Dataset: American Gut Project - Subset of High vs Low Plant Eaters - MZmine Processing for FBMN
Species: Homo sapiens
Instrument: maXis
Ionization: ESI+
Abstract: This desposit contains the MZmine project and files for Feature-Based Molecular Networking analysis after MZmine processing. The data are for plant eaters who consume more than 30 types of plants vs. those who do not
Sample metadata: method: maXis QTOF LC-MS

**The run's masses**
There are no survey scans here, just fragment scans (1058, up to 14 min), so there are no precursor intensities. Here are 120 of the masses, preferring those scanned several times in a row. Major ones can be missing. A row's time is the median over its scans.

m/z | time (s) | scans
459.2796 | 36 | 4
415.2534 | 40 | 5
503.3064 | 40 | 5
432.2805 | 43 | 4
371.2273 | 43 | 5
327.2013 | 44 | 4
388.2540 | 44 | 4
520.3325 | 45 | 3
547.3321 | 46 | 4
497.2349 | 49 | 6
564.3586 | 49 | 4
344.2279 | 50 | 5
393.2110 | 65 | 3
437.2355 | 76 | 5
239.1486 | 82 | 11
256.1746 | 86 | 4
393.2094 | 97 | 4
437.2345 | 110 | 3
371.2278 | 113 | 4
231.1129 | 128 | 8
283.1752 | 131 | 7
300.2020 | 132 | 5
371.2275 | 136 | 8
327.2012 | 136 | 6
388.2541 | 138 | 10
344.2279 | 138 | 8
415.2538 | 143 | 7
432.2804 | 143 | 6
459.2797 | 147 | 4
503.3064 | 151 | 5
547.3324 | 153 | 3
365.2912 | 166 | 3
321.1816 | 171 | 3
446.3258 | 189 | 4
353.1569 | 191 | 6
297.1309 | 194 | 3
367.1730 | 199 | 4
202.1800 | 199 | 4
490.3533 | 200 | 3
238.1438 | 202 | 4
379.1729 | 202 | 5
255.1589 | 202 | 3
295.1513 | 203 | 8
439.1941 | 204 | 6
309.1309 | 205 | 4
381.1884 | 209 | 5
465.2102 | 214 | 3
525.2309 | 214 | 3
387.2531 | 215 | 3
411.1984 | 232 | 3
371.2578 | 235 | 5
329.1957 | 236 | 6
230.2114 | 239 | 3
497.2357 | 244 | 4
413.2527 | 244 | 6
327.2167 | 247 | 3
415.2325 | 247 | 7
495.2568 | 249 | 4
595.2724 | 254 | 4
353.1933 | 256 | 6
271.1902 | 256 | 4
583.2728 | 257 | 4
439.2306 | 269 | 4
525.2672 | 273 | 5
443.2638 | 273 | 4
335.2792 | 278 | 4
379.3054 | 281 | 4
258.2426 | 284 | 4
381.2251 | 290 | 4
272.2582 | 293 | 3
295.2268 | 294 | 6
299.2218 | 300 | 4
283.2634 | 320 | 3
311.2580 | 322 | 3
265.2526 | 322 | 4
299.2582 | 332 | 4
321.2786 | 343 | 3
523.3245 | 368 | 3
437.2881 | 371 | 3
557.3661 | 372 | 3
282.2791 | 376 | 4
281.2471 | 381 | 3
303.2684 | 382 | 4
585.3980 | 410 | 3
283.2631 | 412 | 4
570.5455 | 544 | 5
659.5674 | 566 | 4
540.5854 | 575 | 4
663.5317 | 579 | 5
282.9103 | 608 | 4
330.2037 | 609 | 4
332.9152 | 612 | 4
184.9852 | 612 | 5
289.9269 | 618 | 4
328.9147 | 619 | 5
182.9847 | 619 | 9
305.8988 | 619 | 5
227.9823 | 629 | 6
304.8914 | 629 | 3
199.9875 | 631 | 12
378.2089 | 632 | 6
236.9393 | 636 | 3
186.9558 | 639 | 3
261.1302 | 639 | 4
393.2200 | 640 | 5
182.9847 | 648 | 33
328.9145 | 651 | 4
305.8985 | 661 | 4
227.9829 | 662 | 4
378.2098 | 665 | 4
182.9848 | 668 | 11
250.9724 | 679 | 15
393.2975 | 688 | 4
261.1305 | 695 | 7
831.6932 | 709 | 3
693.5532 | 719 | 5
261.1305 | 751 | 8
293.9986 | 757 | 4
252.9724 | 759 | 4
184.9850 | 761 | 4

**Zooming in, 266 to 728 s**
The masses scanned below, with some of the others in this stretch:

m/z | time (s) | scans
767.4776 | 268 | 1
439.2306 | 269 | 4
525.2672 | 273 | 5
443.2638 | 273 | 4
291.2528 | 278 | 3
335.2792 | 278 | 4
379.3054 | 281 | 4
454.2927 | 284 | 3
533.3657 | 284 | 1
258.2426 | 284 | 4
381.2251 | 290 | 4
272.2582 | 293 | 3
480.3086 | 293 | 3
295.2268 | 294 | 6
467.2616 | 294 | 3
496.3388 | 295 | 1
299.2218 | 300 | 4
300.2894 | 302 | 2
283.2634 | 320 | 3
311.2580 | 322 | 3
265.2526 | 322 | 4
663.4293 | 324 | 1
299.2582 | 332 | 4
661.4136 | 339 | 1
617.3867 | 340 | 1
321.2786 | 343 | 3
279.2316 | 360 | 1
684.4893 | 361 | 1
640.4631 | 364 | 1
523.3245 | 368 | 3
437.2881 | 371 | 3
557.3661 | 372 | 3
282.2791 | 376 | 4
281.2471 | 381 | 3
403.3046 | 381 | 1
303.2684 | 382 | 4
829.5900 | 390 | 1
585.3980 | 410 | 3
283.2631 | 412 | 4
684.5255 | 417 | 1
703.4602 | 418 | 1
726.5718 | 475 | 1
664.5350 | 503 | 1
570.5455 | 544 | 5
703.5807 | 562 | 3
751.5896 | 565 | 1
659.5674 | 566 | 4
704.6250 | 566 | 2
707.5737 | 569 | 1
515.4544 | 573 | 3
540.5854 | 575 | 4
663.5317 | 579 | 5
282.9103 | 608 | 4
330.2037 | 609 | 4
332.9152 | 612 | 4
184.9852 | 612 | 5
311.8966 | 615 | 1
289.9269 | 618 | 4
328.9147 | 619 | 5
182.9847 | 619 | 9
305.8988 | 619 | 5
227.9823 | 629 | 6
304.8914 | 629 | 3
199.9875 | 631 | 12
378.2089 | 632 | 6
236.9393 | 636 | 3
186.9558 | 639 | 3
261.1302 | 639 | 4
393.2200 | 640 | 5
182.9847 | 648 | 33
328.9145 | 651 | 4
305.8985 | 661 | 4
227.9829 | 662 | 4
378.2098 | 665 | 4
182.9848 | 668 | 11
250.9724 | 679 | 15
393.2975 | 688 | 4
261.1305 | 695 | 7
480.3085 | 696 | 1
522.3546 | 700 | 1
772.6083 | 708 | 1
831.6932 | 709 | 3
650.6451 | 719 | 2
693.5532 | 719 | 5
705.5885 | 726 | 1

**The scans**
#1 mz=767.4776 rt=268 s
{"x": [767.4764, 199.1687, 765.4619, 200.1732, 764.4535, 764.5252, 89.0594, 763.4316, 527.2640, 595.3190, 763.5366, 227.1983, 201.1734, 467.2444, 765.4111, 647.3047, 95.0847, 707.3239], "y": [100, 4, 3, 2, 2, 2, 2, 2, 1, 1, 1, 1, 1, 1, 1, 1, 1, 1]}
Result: By mass alone: 95.0847 C7H11+, 89.0594 C4H9O2+. Possible markers: 89.0594 (polyethylene glycol unit).

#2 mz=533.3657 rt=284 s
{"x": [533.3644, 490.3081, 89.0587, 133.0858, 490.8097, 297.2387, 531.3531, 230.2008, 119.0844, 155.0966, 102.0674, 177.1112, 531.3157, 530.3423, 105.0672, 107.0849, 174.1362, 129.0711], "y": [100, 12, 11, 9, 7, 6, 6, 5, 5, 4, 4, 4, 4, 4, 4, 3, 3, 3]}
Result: By mass alone: 133.0858 C6H13O3+, 119.0844 C9H11+, 107.0849 C8H11+, 89.0587 C4H9O2+. Possible markers: 133.0858 (polyethylene glycol unit), 89.0587 (polyethylene glycol unit). Ranked ion formulas (unconfirmed): C26H54NaO9+, score 0.08.

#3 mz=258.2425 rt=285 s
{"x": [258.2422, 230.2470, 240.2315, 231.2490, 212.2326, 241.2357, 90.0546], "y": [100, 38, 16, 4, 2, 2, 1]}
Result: Ion C15H32NO2+, likely [M+H]+ of C15H31NO2; structure open. Confidence 0.95.
Assigned peaks:
  230.2470 C14H32NO+ (loss of CO)
  240.2315 C15H30NO+ (loss of H2O)
  258.2422 precursor

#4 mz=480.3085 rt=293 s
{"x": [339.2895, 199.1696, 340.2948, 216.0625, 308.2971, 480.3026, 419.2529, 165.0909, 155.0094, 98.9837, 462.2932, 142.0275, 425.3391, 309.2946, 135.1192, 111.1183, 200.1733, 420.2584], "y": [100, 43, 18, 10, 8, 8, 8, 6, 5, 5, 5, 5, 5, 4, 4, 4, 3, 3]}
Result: lysophosphatidylethanolamine; LPE 18:1; C23H46NO7P; [M+H]+.
Assigned peaks:
  98.9837 H4O4P+
  155.0094 C3H8O5P+
  165.0909 C10H13O2+
  216.0625 C5H15NO6P+
  419.2529 C21H40O6P+ (loss of C2H7NO)
  480.3026 precursor

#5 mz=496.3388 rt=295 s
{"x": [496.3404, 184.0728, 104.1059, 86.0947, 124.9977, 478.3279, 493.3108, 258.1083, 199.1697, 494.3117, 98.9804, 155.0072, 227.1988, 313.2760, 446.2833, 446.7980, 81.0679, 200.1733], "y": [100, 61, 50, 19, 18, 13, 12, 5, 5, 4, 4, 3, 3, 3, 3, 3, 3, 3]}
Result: Lipid: LPC 16:0 (C24H50NO7P, [M+H]+). The spectrum gives chain length, not branching or attachment site.
Assigned peaks:
  104.1059 C5H14NO+
  184.0728 C5H15NO4P+
  227.1988 C14H27O2+
  258.1083 C8H21NO6P+
  478.3279 C24H49NO6P+ (loss of H2O)
  496.3404 precursor

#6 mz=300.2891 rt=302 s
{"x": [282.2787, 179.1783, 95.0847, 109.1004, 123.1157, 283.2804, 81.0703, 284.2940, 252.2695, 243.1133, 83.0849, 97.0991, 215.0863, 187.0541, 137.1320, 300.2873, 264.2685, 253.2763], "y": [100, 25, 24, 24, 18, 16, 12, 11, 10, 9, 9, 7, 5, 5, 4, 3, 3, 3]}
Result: Ion C18H38NO2+, likely [M+H]+ of C18H37NO2; structure open. Confidence 0.92.
Assigned peaks:
  81.0703 C6H9+
  83.0849 C6H11+
  95.0847 C7H11+
  109.1004 C8H13+
  123.1157 C9H15+
  137.1320 C10H17+
  282.2787 C18H36NO+ (loss of H2O)
  300.2873 precursor

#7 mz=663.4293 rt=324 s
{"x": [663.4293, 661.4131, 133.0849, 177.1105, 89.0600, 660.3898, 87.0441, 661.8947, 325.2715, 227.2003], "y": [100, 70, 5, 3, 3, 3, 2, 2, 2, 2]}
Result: Ranked ion formulas (unconfirmed): C34H63O12+, score 0.20.

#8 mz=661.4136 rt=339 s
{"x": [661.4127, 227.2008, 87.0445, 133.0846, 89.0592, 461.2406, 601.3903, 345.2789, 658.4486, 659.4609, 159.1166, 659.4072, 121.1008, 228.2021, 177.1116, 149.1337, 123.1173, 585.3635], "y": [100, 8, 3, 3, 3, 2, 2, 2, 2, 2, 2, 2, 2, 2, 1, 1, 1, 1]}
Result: Losses from the precursor: C2H4O2 to 601.3903. By mass alone: 159.1166 C12H15+, 121.1008 C9H13+, 89.0592 C4H9O2+. Possible markers: 89.0592 (polyethylene glycol unit).

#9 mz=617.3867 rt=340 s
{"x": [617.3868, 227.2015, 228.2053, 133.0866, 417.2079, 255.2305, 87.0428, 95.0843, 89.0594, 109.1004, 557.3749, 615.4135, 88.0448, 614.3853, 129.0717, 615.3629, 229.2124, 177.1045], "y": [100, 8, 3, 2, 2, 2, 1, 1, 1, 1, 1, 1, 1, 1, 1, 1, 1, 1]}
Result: By mass alone: 109.1004 C8H13+, 89.0594 C4H9O2+.

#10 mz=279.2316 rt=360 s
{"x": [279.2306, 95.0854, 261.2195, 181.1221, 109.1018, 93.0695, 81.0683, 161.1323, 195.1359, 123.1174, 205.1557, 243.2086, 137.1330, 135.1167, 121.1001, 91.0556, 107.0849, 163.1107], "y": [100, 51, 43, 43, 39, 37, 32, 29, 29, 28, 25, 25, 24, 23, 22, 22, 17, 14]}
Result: The ion is C18H31O2+.

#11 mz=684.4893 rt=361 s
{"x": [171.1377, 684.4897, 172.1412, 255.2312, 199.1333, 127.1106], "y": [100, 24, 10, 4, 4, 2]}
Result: Ion C34H70NO12+, likely [M+NH4]+ of C34H66O12; structure open. Confidence 0.82.
Assigned peaks:
  171.1377 C10H19O2+
  255.2312 C16H31O2+
  684.4897 precursor
Structure candidates for C34H66O12 [M+NH4]+, most likely first:
  CCCCCCCC(=O)OCCOCCOCCOCCOCCOCCOCCOCCOCCOC(=O)CCCCCCC: 0.46
  CCCCC(CC)C(=O)OCCOCCOCCOCCOCCOCCOCCOCCOCCOC(=O)C(CC)CCCC: 0.09
  CCCCCCCC(=O)OCCOCCOCCOCCOCCOCCOCCOCCOCCOC(=O)C(CC)CCCC: 0.04
  none of these: 0.41

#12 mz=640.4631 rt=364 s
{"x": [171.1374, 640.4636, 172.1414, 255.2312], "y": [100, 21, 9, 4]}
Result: Ion C32H66NO11+, likely [M+NH4]+ of C32H62O11; structure open. Confidence 0.96. Class: Fatty Acyls.
Assigned peaks:
  171.1374 C10H19O2+
  255.2312 C16H31O2+
  640.4636 precursor
Structure candidates for C32H62O11 [M+NH4]+, most likely first:
  CCCCCCCC(=O)OCCOCCOCCOCCOCCOCCOCCOCCOC(=O)CCCCCCC: 0.49
  CCCCCCCC(=O)OCCOCCOCCOCCOCCOCCOCCOCCOC(=O)C(CC)CCCC: 0.05
  none of these: 0.46

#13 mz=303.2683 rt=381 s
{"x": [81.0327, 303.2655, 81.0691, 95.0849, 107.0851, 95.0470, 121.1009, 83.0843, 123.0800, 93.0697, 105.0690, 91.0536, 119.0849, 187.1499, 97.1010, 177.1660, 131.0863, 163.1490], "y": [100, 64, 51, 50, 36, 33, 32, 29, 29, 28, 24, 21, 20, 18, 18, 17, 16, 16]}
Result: The ion is C21H35O+. Confidence 1.00.
Assigned peaks:
  81.0327 C5H5O+
  81.0691 C6H9+
  83.0843 C6H11+
  91.0536 C7H7+
  93.0697 C7H9+
  95.0849 C7H11+
  97.1010 C7H13+
  105.0690 C8H9+ (loss of C13H26O)
  107.0851 C8H11+ (loss of C13H24O)
  119.0849 C9H11+ (loss of C12H24O)
  121.1009 C9H13+ (loss of C12H22O)
  123.0800 C8H11O+ (loss of C13H24)
  303.2655 precursor
Structure candidates for C21H34O [M+H]+, most likely first:
  2-[(8Z,11Z)-heptadeca-8,11-dienyl]furan, CCCCCC=CCC=CCCCCCCCc1ccco1: 0.11
  none of these: 0.89

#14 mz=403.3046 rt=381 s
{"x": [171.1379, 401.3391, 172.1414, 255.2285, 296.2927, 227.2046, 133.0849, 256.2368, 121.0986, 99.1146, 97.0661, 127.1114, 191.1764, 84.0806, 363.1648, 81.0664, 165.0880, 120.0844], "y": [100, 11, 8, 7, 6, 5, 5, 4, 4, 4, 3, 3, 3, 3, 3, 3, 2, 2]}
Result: [M+H]+ of C22H42O6; a weak lead is Triethylene glycol bis(2-ethylhexanoate), CCCCC(CC)C(=O)OCCOCCOCCOC(=O)C(CC)CCCC or something close to it. This scan alone may not settle the call. Confidence 0.52.
Assigned peaks:
  171.1379 C10H19O2+
Structure candidates for C22H42O6 [M+H]+, most likely first:
  Triethylene glycol bis(2-ethylhexanoate), CCCCC(CC)C(=O)OCCOCCOCCOC(=O)C(CC)CCCC: 0.27
  CCCCC(CC)C(=O)OC(C)OCCOC(C)OC(=O)C(CC)CCCC: 0.04
  none of these: 0.69

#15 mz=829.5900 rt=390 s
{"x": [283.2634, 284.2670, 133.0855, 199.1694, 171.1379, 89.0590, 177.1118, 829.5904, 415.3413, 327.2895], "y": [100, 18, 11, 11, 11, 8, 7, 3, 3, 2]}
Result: By mass alone: 133.0855 C6H13O3+, 89.0590 C4H9O2+.

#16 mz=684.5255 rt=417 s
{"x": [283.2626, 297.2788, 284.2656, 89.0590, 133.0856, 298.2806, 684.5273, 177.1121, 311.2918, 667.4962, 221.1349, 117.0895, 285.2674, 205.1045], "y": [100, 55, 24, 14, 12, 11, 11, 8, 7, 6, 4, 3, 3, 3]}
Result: By mass alone: 133.0856 C6H13O3+, 89.0590 C4H9O2+.

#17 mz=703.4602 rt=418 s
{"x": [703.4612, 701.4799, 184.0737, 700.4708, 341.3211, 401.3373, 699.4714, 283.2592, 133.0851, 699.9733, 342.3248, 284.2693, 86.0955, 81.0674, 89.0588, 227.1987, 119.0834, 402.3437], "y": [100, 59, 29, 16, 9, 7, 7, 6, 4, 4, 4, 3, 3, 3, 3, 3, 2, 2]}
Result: By mass alone: 133.0851 C6H13O3+, 86.0955 C5H12N+.

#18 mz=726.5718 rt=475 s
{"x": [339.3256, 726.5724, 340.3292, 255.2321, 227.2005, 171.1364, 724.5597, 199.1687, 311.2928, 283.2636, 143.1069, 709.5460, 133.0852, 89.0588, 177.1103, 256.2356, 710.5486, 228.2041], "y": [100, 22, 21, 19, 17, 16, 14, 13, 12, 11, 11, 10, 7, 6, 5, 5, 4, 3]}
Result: By mass alone: 133.0852 C6H13O3+, 89.0588 C4H9O2+.

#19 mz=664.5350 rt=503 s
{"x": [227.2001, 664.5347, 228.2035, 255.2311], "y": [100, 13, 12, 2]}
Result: Ion C36H74NO9+, likely [M+NH4]+ of C36H70O9; structure open. Confidence 0.93.
Assigned peaks:
  227.2001 C14H27O2+
  664.5347 precursor

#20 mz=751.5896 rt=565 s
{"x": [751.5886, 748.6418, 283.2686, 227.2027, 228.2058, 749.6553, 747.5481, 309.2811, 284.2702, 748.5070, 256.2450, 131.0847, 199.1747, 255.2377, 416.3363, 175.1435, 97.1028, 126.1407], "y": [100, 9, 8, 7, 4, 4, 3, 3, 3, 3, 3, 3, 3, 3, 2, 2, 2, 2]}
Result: By mass alone: 131.0847 C10H11+.

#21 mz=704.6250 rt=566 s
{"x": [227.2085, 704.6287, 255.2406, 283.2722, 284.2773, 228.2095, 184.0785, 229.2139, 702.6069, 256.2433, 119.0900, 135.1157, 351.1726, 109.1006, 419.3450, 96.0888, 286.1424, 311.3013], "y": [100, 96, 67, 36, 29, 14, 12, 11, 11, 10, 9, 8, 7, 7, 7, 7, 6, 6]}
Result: By mass alone: 135.1157 C10H15+, 109.1006 C8H13+.

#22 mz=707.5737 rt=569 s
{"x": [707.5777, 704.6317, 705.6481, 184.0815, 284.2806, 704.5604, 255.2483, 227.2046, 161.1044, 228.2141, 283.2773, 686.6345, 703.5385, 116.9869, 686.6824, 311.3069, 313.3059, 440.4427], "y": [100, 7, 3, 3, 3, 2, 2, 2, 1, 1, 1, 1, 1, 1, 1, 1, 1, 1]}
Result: Unassigned.

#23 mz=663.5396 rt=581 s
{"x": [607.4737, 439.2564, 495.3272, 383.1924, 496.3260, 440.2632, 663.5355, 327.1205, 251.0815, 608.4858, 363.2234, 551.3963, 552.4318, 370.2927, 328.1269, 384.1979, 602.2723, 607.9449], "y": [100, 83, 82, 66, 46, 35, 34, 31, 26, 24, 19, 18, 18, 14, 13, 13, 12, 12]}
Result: Losses from the precursor: C4H8 to 607.4737.

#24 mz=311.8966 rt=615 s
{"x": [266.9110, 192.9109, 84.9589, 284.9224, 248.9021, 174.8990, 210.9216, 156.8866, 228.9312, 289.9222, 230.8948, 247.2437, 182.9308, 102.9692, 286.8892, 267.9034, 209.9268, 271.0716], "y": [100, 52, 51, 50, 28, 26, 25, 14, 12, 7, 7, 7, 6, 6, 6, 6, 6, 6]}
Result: Reads as inorganic or metal-containing ion. Confidence 0.80.

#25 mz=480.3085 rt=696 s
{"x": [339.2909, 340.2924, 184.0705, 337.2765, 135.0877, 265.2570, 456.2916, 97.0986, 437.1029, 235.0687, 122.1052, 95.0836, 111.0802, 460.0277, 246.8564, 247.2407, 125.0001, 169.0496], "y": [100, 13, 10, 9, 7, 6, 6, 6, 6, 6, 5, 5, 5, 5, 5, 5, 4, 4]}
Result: The ion is C23H47NO7P+.

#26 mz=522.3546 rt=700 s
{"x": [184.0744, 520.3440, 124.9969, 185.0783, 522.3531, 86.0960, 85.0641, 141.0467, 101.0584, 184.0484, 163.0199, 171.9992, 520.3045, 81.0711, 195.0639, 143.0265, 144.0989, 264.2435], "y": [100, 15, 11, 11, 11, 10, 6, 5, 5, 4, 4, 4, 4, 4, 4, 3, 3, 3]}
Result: The ion is C26H53NO7P+. Confidence 0.99. Class: Glycerophospholipids.
Assigned peaks:
  85.0641 C5H9O+
  86.0960 C5H12N+
  101.0584 C5H9O2+
  522.3531 precursor

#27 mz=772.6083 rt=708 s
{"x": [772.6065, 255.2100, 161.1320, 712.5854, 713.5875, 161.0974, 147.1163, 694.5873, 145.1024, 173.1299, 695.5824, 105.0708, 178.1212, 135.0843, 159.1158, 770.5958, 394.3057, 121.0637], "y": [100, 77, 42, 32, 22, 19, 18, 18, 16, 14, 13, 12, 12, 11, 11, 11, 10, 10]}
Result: Ion formula probably C47H82NO7+. Confidence 0.53.
Assigned peaks:
  121.0637 C8H9O+
  147.1163 C11H15+
  159.1158 C12H15+
  161.1320 C12H17+
  178.1212 C11H16NO+
  255.2100 C19H27+
  394.3057 C24H42O4+•
  694.5873 C46H78O4+•
  695.5824 C45H77NO4+•
  712.5854 C45H78NO5+ (loss of C2H4O2)
  772.6065 precursor

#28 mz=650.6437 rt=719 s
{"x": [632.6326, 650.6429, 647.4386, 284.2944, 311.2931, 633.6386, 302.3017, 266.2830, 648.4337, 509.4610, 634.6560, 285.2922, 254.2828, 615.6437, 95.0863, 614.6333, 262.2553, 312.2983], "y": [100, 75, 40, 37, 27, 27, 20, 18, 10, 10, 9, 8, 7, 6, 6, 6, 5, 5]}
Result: Ion C42H84NO3+, likely [M+H]+ of C42H83NO3; structure open. Confidence 0.98. Class: Sphingolipids.
Assigned peaks:
  254.2828 C17H36N+
  266.2830 C18H36N+
  284.2944 C18H38NO+
  311.2931 C20H39O2+
  632.6326 C42H82NO2+ (loss of H2O)
  650.6429 precursor

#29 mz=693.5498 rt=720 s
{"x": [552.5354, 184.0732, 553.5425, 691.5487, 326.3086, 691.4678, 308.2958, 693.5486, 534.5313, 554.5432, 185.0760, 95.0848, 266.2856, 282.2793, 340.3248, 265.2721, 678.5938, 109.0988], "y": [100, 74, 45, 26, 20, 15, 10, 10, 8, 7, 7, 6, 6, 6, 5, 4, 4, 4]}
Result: Ion formula probably C37H78N2O7P+. Confidence 0.53.
Assigned peaks:
  95.0848 C7H11+
  184.0732 C5H15NO4P+
  693.5486 precursor

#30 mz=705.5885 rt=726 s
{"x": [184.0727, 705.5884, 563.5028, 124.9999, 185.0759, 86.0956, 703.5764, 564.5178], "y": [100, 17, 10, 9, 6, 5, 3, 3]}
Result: Level 3: SM 34:0;O2 | C39H81N2O6P | [M+H]+.
Assigned peaks:
  86.0956 C5H12N+
  124.9999 C2H6O4P+
  184.0727 C5H15NO4P+
  705.5884 precursor

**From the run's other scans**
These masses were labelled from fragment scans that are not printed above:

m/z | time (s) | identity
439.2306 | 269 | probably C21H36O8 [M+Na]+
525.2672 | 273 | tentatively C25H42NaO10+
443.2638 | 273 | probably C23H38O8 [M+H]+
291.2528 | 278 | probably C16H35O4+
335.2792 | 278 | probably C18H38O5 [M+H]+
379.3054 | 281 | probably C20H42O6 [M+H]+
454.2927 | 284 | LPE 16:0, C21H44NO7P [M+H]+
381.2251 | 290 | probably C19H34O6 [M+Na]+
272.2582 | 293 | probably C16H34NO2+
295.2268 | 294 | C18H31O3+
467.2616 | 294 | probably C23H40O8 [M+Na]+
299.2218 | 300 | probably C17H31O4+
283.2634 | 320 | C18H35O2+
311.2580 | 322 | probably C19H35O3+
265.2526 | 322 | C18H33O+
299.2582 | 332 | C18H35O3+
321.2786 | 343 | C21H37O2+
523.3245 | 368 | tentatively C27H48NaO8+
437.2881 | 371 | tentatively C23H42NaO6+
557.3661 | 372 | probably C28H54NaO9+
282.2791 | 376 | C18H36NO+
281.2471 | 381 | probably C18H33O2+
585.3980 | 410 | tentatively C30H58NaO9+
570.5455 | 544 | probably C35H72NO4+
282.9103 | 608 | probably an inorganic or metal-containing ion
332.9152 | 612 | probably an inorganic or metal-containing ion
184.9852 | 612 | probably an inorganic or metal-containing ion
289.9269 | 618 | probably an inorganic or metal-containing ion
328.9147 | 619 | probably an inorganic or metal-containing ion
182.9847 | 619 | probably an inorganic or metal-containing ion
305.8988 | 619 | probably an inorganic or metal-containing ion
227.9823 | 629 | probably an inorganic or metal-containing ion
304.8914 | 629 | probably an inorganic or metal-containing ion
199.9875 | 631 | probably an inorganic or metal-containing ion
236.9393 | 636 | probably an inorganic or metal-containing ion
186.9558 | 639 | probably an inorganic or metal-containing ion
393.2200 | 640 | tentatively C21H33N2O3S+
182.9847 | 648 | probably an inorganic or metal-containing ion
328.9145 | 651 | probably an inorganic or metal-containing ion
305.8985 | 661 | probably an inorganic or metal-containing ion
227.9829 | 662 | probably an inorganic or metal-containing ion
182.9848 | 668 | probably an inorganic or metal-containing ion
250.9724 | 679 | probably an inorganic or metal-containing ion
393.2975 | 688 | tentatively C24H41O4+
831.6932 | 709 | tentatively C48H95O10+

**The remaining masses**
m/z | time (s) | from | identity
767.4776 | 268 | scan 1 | unknown
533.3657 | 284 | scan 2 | unknown
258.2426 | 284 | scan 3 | probably C15H31NO2 [M+H]+
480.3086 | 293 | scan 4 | LPE 18:1, C23H46NO7P [M+H]+
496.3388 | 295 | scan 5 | LPC 16:0, C24H50NO7P [M+H]+
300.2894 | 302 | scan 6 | probably C18H37NO2 [M+H]+
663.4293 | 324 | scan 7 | unknown
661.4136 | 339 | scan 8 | unknown
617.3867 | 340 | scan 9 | unknown
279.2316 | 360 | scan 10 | probably C18H31O2+
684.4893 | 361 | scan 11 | probably C34H66O12 [M+NH4]+
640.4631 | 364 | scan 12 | probably C32H62O11 [M+NH4]+
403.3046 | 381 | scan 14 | tentatively Triethylene glycol bis(2-ethylhexanoate) or an isomer, C22H42O6 [M+H]+, usually a lab contaminant
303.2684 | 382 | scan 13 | C21H35O+
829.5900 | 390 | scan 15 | unknown
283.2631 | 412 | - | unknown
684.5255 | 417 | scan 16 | unknown
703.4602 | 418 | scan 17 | unknown
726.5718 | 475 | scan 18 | unknown
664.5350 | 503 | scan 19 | probably C36H70O9 [M+NH4]+
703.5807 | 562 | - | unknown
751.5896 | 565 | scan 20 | unknown
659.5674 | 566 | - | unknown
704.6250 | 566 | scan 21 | unknown
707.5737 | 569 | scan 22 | unknown
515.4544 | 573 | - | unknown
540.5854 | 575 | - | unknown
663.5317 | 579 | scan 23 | unknown
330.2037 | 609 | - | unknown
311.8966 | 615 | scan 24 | probably an inorganic or metal-containing ion
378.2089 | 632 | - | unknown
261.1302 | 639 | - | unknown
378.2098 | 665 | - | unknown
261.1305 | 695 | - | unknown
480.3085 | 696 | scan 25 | probably C23H47NO7P+
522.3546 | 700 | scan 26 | C26H53NO7P+
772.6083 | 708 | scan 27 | tentatively C47H82NO7+
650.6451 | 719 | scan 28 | probably C42H83NO3 [M+H]+
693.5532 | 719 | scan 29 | tentatively C37H78N2O7P+
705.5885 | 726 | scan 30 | SM 34:0;O2, C39H81N2O6P [M+H]+